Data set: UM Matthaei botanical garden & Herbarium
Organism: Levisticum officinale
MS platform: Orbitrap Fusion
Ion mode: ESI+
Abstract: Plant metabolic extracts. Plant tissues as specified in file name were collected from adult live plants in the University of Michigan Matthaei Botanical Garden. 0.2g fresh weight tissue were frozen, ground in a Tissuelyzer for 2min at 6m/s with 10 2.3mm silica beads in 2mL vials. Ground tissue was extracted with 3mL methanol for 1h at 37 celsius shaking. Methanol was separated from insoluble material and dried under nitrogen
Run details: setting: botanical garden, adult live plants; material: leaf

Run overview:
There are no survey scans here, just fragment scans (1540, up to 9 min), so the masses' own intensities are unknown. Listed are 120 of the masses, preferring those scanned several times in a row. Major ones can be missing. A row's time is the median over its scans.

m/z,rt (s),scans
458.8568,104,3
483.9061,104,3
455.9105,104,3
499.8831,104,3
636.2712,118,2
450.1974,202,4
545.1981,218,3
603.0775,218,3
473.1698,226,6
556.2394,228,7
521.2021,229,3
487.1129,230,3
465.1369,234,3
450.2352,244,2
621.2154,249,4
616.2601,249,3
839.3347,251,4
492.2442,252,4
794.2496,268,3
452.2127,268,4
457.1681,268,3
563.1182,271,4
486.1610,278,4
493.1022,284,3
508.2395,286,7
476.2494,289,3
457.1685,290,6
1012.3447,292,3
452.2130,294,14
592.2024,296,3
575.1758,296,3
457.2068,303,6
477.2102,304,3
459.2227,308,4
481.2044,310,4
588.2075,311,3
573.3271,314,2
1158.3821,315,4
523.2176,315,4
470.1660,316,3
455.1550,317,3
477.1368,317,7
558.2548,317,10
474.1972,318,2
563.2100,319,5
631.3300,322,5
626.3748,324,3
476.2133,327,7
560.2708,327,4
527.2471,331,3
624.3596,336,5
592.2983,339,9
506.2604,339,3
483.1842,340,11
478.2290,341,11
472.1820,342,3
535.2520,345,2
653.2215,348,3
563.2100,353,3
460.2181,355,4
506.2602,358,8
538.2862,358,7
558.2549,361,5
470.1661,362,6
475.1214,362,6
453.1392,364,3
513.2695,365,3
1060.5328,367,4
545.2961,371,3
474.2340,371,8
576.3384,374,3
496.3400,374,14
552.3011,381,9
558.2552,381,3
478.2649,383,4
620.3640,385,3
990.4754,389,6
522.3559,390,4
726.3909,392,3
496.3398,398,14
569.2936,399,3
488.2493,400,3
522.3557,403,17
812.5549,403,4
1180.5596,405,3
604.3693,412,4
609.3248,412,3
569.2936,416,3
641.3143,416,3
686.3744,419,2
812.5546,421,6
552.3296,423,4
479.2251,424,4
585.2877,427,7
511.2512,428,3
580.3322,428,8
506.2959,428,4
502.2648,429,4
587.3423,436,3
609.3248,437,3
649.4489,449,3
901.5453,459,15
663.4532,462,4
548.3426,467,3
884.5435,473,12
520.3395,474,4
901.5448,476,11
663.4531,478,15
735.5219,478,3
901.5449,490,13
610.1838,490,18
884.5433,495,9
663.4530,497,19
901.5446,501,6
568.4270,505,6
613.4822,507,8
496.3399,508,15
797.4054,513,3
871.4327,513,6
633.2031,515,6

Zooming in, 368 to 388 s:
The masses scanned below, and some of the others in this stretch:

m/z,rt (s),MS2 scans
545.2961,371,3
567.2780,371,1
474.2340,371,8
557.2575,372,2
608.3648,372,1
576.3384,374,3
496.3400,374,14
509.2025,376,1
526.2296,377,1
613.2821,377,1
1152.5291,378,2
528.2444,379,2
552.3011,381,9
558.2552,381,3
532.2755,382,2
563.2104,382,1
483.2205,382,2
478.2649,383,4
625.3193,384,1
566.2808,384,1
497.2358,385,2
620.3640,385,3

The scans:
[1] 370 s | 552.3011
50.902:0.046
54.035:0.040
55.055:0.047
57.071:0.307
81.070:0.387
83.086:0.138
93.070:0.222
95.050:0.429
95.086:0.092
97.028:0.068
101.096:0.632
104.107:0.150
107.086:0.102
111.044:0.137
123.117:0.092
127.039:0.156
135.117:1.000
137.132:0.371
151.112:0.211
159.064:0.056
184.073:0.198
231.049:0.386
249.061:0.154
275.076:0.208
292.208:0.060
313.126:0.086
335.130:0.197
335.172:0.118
Ion C25H46NO12+, likely [M+NH4]+ of C25H42O12; structure open.
Fragment ions: 55.055 = C4H7+; 57.071 = C4H9+; 81.070 = C6H9+; 83.086 = C6H11+; 93.070 = C7H9+; 95.050 = C6H7O+; 95.086 = C7H11+; 97.028 = C5H5O2+; 101.096 = C6H13O+; 107.086 = C8H11+; 111.044 = C6H7O2+; 123.117 = C9H15+; 127.039 = C6H7O3+; 135.117 = C10H15+; 137.132 = C10H17+; 151.112 = C10H15O+; 249.061 = C9H13O8+; 275.076 = C11H15O8+

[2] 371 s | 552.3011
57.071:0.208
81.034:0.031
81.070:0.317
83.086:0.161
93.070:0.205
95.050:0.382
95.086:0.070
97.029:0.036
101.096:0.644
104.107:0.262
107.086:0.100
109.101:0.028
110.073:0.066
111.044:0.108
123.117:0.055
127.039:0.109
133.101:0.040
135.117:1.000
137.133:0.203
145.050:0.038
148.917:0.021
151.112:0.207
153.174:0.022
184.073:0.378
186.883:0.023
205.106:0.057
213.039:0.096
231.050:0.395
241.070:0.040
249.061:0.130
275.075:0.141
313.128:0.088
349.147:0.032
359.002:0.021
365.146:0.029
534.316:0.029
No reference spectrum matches. Formula: undetermined. By mass alone: 137.133 C10H17+, 135.117 C10H15+, 127.039 C6H7O3+, 123.117 C9H15+, 111.044 C6H7O2+, 107.086 C8H11+, 104.107 C5H14NO+, 101.096 C6H13O+, 95.086 C7H11+, 95.050 C6H7O+, 93.070 C7H9+, 83.086 C6H11+, 81.070 C6H9+. Possible markers: 104.107 (choline).

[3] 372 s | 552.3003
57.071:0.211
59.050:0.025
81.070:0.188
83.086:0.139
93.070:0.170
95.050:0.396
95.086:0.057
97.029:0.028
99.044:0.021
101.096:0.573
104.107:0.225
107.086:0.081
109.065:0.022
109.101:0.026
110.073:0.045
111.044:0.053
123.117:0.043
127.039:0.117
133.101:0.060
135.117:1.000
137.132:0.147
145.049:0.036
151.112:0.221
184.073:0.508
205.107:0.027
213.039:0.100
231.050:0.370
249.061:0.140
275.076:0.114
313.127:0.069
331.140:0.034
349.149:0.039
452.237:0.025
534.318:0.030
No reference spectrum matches. Formula: undetermined. By mass alone: 151.112 C10H15O+, 137.132 C10H17+, 135.117 C10H15+, 133.101 C10H13+, 127.039 C6H7O3+, 111.044 C6H7O2+, 107.086 C8H11+, 104.107 C5H14NO+, 101.096 C6H13O+, 95.086 C7H11+, 95.050 C6H7O+, 93.070 C7H9+, 83.086 C6H11+, 81.070 C6H9+. Possible markers: 104.107 (choline).

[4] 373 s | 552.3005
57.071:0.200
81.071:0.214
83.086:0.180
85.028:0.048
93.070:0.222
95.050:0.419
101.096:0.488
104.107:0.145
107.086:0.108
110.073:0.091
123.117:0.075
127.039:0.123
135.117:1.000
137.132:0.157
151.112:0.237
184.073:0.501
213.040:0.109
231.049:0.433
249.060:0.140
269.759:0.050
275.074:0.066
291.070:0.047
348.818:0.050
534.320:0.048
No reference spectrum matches. Formula: undetermined. By mass alone: 151.112 C10H15O+, 137.132 C10H17+, 135.117 C10H15+, 127.039 C6H7O3+, 123.117 C9H15+, 107.086 C8H11+, 104.107 C5H14NO+, 101.096 C6H13O+, 95.050 C6H7O+, 93.070 C7H9+, 83.086 C6H11+, 81.071 C6H9+.

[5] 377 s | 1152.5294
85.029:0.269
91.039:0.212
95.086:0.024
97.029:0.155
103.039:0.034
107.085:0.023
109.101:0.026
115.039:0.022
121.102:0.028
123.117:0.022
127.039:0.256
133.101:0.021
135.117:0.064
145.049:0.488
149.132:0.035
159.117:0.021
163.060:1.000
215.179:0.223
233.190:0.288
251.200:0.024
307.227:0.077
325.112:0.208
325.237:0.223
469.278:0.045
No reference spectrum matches. Formula: undetermined. By mass alone: 135.117 C10H15+, 127.039 C6H7O3+, 97.029 C5H5O2+, 91.039 C3H7O3+, 85.029 C4H5O2+.

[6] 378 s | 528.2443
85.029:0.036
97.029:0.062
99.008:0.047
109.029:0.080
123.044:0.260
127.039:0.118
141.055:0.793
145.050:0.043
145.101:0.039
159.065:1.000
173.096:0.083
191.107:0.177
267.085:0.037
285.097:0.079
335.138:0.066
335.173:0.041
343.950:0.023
Ion C25H38NO11+, likely [M+NH4]+ of C25H34O11; structure open.
Fragment ions: 97.029 = C5H5O2+; 99.008 = C4H3O3+; 109.029 = C6H5O2+; 123.044 = C7H7O2+; 127.039 = C6H7O3+; 141.055 = C7H9O3+; 145.050 = C6H9O4+; 159.065 = C7H11O4+; 173.096 = C12H13O+; 191.107 = C12H15O2+; 285.097 = C13H17O7+

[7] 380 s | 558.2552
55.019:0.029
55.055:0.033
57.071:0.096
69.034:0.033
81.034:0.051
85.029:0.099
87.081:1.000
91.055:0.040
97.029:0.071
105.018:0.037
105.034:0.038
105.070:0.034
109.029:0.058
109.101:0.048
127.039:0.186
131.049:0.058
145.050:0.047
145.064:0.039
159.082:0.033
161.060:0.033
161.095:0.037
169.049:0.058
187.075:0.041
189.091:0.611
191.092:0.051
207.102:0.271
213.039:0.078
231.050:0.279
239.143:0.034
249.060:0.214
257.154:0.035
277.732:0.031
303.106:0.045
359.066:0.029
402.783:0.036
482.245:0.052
Ion C26H40NO12+, likely [M+NH4]+ of C26H36O12; structure open.
Fragment ions: 57.071 = C4H9+; 81.034 = C5H5O+; 85.029 = C4H5O2+; 87.081 = C5H11O+; 97.029 = C5H5O2+; 109.029 = C6H5O2+; 109.101 = C8H13+; 127.039 = C6H7O3+; 131.049 = C9H7O+; 145.050 = C6H9O4+; 169.049 = C8H9O4+; 187.075 = C12H11O2+; 189.091 = C12H13O2+; 191.092 = C8H15O5+; 207.102 = C12H15O3+; 213.039 = C9H9O6+; 231.050 = C9H11O7+

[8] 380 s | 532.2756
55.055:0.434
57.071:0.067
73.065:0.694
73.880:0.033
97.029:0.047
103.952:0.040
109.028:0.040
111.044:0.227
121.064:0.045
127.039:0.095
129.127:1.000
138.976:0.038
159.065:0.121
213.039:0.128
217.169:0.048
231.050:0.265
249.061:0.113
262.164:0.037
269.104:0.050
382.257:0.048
Ion C25H42NO11+, likely [M+NH4]+ of C25H38O11; structure open.
Fragment ions: 55.055 = C4H7+; 57.071 = C4H9+; 73.065 = C4H9O+; 97.029 = C5H5O2+; 111.044 = C6H7O2+; 121.064 = C8H9O+; 127.039 = C6H7O3+; 129.127 = C8H17O+; 159.065 = C7H11O4+; 213.039 = C9H9O6+; 231.050 = C9H11O7+; 249.061 = C9H13O8+

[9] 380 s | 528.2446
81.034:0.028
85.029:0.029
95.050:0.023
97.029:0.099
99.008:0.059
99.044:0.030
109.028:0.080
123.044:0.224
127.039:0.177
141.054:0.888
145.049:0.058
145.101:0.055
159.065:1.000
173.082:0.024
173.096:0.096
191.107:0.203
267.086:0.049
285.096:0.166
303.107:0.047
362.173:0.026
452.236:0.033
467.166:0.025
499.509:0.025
Ion C25H38NO11+, likely [M+NH4]+ of C25H34O11; structure open.
Fragment ions: 97.029 = C5H5O2+; 99.008 = C4H3O3+; 109.028 = C6H5O2+; 123.044 = C7H7O2+; 127.039 = C6H7O3+; 141.054 = C7H9O3+; 145.049 = C6H9O4+; 145.101 = C11H13+; 159.065 = C7H11O4+; 173.096 = C12H13O+; 191.107 = C12H15O2+; 267.086 = C13H15O6+; 285.096 = C13H17O7+; 303.107 = C13H19O8+

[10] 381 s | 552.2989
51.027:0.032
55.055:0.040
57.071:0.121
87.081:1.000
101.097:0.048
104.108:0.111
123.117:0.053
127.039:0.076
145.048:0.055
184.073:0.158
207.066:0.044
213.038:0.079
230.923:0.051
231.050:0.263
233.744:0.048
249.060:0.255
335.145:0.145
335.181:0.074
Ion C25H46NO12+, likely [M+NH4]+ of C25H42O12; structure open. A better scan would help confirm this.
Fragment ions: 57.071 = C4H9+; 87.081 = C5H11O+; 101.097 = C6H13O+; 123.117 = C9H15+; 127.039 = C6H7O3+; 207.066 = C11H11O4+; 231.050 = C9H11O7+

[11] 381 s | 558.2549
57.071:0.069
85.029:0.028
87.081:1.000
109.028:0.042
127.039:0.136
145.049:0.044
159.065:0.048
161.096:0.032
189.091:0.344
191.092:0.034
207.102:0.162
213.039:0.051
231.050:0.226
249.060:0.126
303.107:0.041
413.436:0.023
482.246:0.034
Ion C26H40NO12+, likely [M+NH4]+ of C26H36O12; structure open.
Fragment ions: 57.071 = C4H9+; 87.081 = C5H11O+; 109.028 = C6H5O2+; 127.039 = C6H7O3+; 145.049 = C6H9O4+; 159.065 = C7H11O4+; 189.091 = C12H13O2+; 207.102 = C12H15O3+; 213.039 = C9H9O6+; 231.050 = C9H11O7+; 249.060 = C9H13O8+; 303.107 = C13H19O8+

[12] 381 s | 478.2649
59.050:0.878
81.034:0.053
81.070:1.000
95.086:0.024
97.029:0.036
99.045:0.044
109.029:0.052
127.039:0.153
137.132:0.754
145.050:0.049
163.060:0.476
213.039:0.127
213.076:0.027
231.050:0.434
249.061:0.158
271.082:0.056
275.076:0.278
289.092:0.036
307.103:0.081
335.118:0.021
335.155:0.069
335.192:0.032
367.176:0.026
Ion C22H40NO10+, likely [M+NH4]+ of C22H36O10; structure open. Likely class: Prenol lipids.
Fragment ions: 59.050 = C3H7O+; 81.034 = C5H5O+; 81.070 = C6H9+; 99.045 = C5H7O2+; 109.029 = C6H5O2+; 127.039 = C6H7O3+; 137.132 = C10H17+; 145.050 = C6H9O4+; 163.060 = C6H11O5+; 213.039 = C9H9O6+; 231.050 = C9H11O7+; 249.061 = C9H13O8+; 275.076 = C11H15O8+; 307.103 = C12H19O9+ (loss of C10H21NO)

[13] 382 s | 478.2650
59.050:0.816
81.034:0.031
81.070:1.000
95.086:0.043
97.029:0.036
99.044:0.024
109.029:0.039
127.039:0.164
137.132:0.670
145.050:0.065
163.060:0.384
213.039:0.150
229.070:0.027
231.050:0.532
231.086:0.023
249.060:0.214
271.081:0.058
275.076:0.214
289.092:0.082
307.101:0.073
Ion C22H40NO10+, likely [M+NH4]+ of C22H36O10; structure open. Likely class: Prenol lipids.
Fragment ions: 59.050 = C3H7O+; 81.070 = C6H9+; 95.086 = C7H11+; 127.039 = C6H7O3+; 137.132 = C10H17+; 145.050 = C6H9O4+; 163.060 = C6H11O5+; 213.039 = C9H9O6+; 231.050 = C9H11O7+; 249.060 = C9H13O8+; 275.076 = C11H15O8+; 289.092 = C12H17O8+ (loss of C10H23NO2)

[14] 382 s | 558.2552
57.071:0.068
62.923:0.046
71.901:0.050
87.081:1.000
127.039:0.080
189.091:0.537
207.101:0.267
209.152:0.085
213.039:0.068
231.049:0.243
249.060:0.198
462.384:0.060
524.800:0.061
Ion C26H40NO12+, likely [M+NH4]+ of C26H36O12; structure open.
Fragment ions: 57.071 = C4H9+; 87.081 = C5H11O+; 127.039 = C6H7O3+; 189.091 = C12H13O2+; 207.101 = C12H15O3+; 213.039 = C9H9O6+; 249.060 = C9H13O8+

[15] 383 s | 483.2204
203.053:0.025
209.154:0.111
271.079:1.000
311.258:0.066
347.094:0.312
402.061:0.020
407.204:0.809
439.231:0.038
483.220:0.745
Comes out with scan 12, and the two masses fit one molecule, C22H36O10, as [M+NH4]+ there and [M+Na]+ here. That would make the ion C22H36NaO10+.
Fragment ions: 209.154 = C13H21O2+; 271.079 = C10H16NaO7+; 311.258 = C19H35O3+ (loss of C3HNaO7); 347.094 = C12H20NaO10+ (loss of C10H16); 407.204 = C20H32NaO7+ (loss of C2H4O3); 483.220 = C22H36NaO10+ (precursor)

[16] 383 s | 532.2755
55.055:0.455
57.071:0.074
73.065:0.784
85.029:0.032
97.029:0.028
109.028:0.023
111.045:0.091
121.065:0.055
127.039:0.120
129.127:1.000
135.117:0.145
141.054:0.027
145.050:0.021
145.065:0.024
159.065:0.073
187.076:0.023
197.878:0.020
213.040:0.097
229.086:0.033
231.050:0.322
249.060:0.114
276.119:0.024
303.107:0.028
Ion C25H42NO11+, likely [M+NH4]+ of C25H38O11; structure open.
Fragment ions: 55.055 = C4H7+; 57.071 = C4H9+; 73.065 = C4H9O+; 111.045 = C6H7O2+; 121.065 = C8H9O+; 127.039 = C6H7O3+; 129.127 = C8H17O+; 135.117 = C10H15+; 159.065 = C7H11O4+; 213.040 = C9H9O6+; 231.050 = C9H11O7+; 249.060 = C9H13O8+

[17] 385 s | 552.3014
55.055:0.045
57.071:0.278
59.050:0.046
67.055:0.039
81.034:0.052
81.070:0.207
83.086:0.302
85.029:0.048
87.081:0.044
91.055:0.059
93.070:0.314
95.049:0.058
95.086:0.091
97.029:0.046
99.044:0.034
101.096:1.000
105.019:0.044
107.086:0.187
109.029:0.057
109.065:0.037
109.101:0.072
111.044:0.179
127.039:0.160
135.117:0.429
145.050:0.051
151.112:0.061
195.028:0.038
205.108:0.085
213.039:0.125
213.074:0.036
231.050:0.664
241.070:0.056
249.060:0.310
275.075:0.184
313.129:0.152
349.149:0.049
Ion C25H46NO12+, likely [M+NH4]+ of C25H42O12; structure open.
Fragment ions: 55.055 = C4H7+; 57.071 = C4H9+; 59.050 = C3H7O+; 81.034 = C5H5O+; 81.070 = C6H9+; 83.086 = C6H11+; 85.029 = C4H5O2+; 87.081 = C5H11O+; 91.055 = C7H7+; 93.070 = C7H9+; 95.049 = C6H7O+; 95.086 = C7H11+; 97.029 = C5H5O2+; 101.096 = C6H13O+; 105.019 = C3H5O4+; 107.086 = C8H11+; 109.029 = C6H5O2+; 109.101 = C8H13+; 111.044 = C6H7O2+; 127.039 = C6H7O3+; 135.117 = C10H15+; 145.050 = C6H9O4+; 151.112 = C10H15O+; 205.108 = C9H17O5+; 213.039 = C9H9O6+; 231.050 = C9H11O7+; 241.070 = C11H13O6+; 249.060 = C9H13O8+; 349.149 = C15H25O9+

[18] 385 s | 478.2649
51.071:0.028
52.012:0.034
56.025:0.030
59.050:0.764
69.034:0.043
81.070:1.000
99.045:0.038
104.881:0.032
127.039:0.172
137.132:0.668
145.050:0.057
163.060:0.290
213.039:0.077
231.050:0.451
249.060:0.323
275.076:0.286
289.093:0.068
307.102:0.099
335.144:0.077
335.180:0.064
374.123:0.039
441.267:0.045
Ion C22H40NO10+, likely [M+NH4]+ of C22H36O10; structure open.
Fragment ions: 59.050 = C3H7O+; 69.034 = C4H5O+; 81.070 = C6H9+; 127.039 = C6H7O3+; 137.132 = C10H17+; 145.050 = C6H9O4+; 163.060 = C6H11O5+; 213.039 = C9H9O6+; 231.050 = C9H11O7+; 249.060 = C9H13O8+; 275.076 = C11H15O8+; 289.093 = C12H17O8+ (loss of C10H23NO2); 307.102 = C12H19O9+ (loss of C10H21NO)

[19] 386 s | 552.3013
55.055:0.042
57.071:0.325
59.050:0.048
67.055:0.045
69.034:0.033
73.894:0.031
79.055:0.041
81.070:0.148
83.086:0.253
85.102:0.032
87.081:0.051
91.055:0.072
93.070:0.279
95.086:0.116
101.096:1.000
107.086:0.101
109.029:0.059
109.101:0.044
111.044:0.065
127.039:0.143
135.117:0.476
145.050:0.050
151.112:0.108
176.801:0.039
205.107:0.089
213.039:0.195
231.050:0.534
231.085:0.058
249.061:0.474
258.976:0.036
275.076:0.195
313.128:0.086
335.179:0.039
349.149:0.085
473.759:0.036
Ion C25H46NO12+, likely [M+NH4]+ of C25H42O12; structure open.
Fragment ions: 55.055 = C4H7+; 57.071 = C4H9+; 59.050 = C3H7O+; 67.055 = C5H7+; 79.055 = C6H7+; 81.070 = C6H9+; 83.086 = C6H11+; 87.081 = C5H11O+; 91.055 = C7H7+; 93.070 = C7H9+; 95.086 = C7H11+; 101.096 = C6H13O+; 107.086 = C8H11+; 109.029 = C6H5O2+; 109.101 = C8H13+; 111.044 = C6H7O2+; 127.039 = C6H7O3+; 135.117 = C10H15+; 145.050 = C6H9O4+; 151.112 = C10H15O+; 205.107 = C9H17O5+; 213.039 = C9H9O6+; 231.050 = C9H11O7+; 249.061 = C9H13O8+; 275.076 = C11H15O8+; 349.149 = C15H25O9+

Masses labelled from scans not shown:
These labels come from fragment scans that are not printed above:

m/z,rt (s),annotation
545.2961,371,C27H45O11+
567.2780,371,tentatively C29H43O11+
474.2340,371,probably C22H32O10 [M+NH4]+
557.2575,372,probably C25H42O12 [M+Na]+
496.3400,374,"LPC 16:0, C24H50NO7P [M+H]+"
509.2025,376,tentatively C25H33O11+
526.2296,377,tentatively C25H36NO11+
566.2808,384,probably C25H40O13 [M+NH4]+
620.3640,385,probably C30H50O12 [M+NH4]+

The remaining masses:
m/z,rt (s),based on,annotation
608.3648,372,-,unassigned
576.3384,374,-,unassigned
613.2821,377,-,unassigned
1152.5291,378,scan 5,unassigned
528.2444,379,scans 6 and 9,probably C25H34O11 [M+NH4]+
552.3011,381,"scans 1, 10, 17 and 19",probably C25H42O12 [M+NH4]+
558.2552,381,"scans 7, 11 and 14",probably C26H36O12 [M+NH4]+
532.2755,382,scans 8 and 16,probably C25H38O11 [M+NH4]+
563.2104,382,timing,probably [M+Na]+ of the molecule that gives 558.2552 (C26H36O12)
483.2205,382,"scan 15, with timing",probably [M+Na]+ of the molecule that gives 478.2649 (C22H36O10)
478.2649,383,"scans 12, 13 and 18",probably C22H36O10 [M+NH4]+
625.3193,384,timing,probably [M+Na]+ of the molecule that gives 620.3640 (C30H50O12)
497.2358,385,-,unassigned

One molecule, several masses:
- At 381 s, 2 masses probably come from one molecule, C26H36O12: 558.2552 [M+NH4]+ and 563.2104 [M+Na]+.
- At 383 s, 2 masses probably come from one molecule, C22H36O10: 478.2649 [M+NH4]+ and 483.2205 [M+Na]+.
- At 385 s, 2 masses probably come from one molecule, C30H50O12: 620.3640 [M+NH4]+ and 625.3193 [M+Na]+.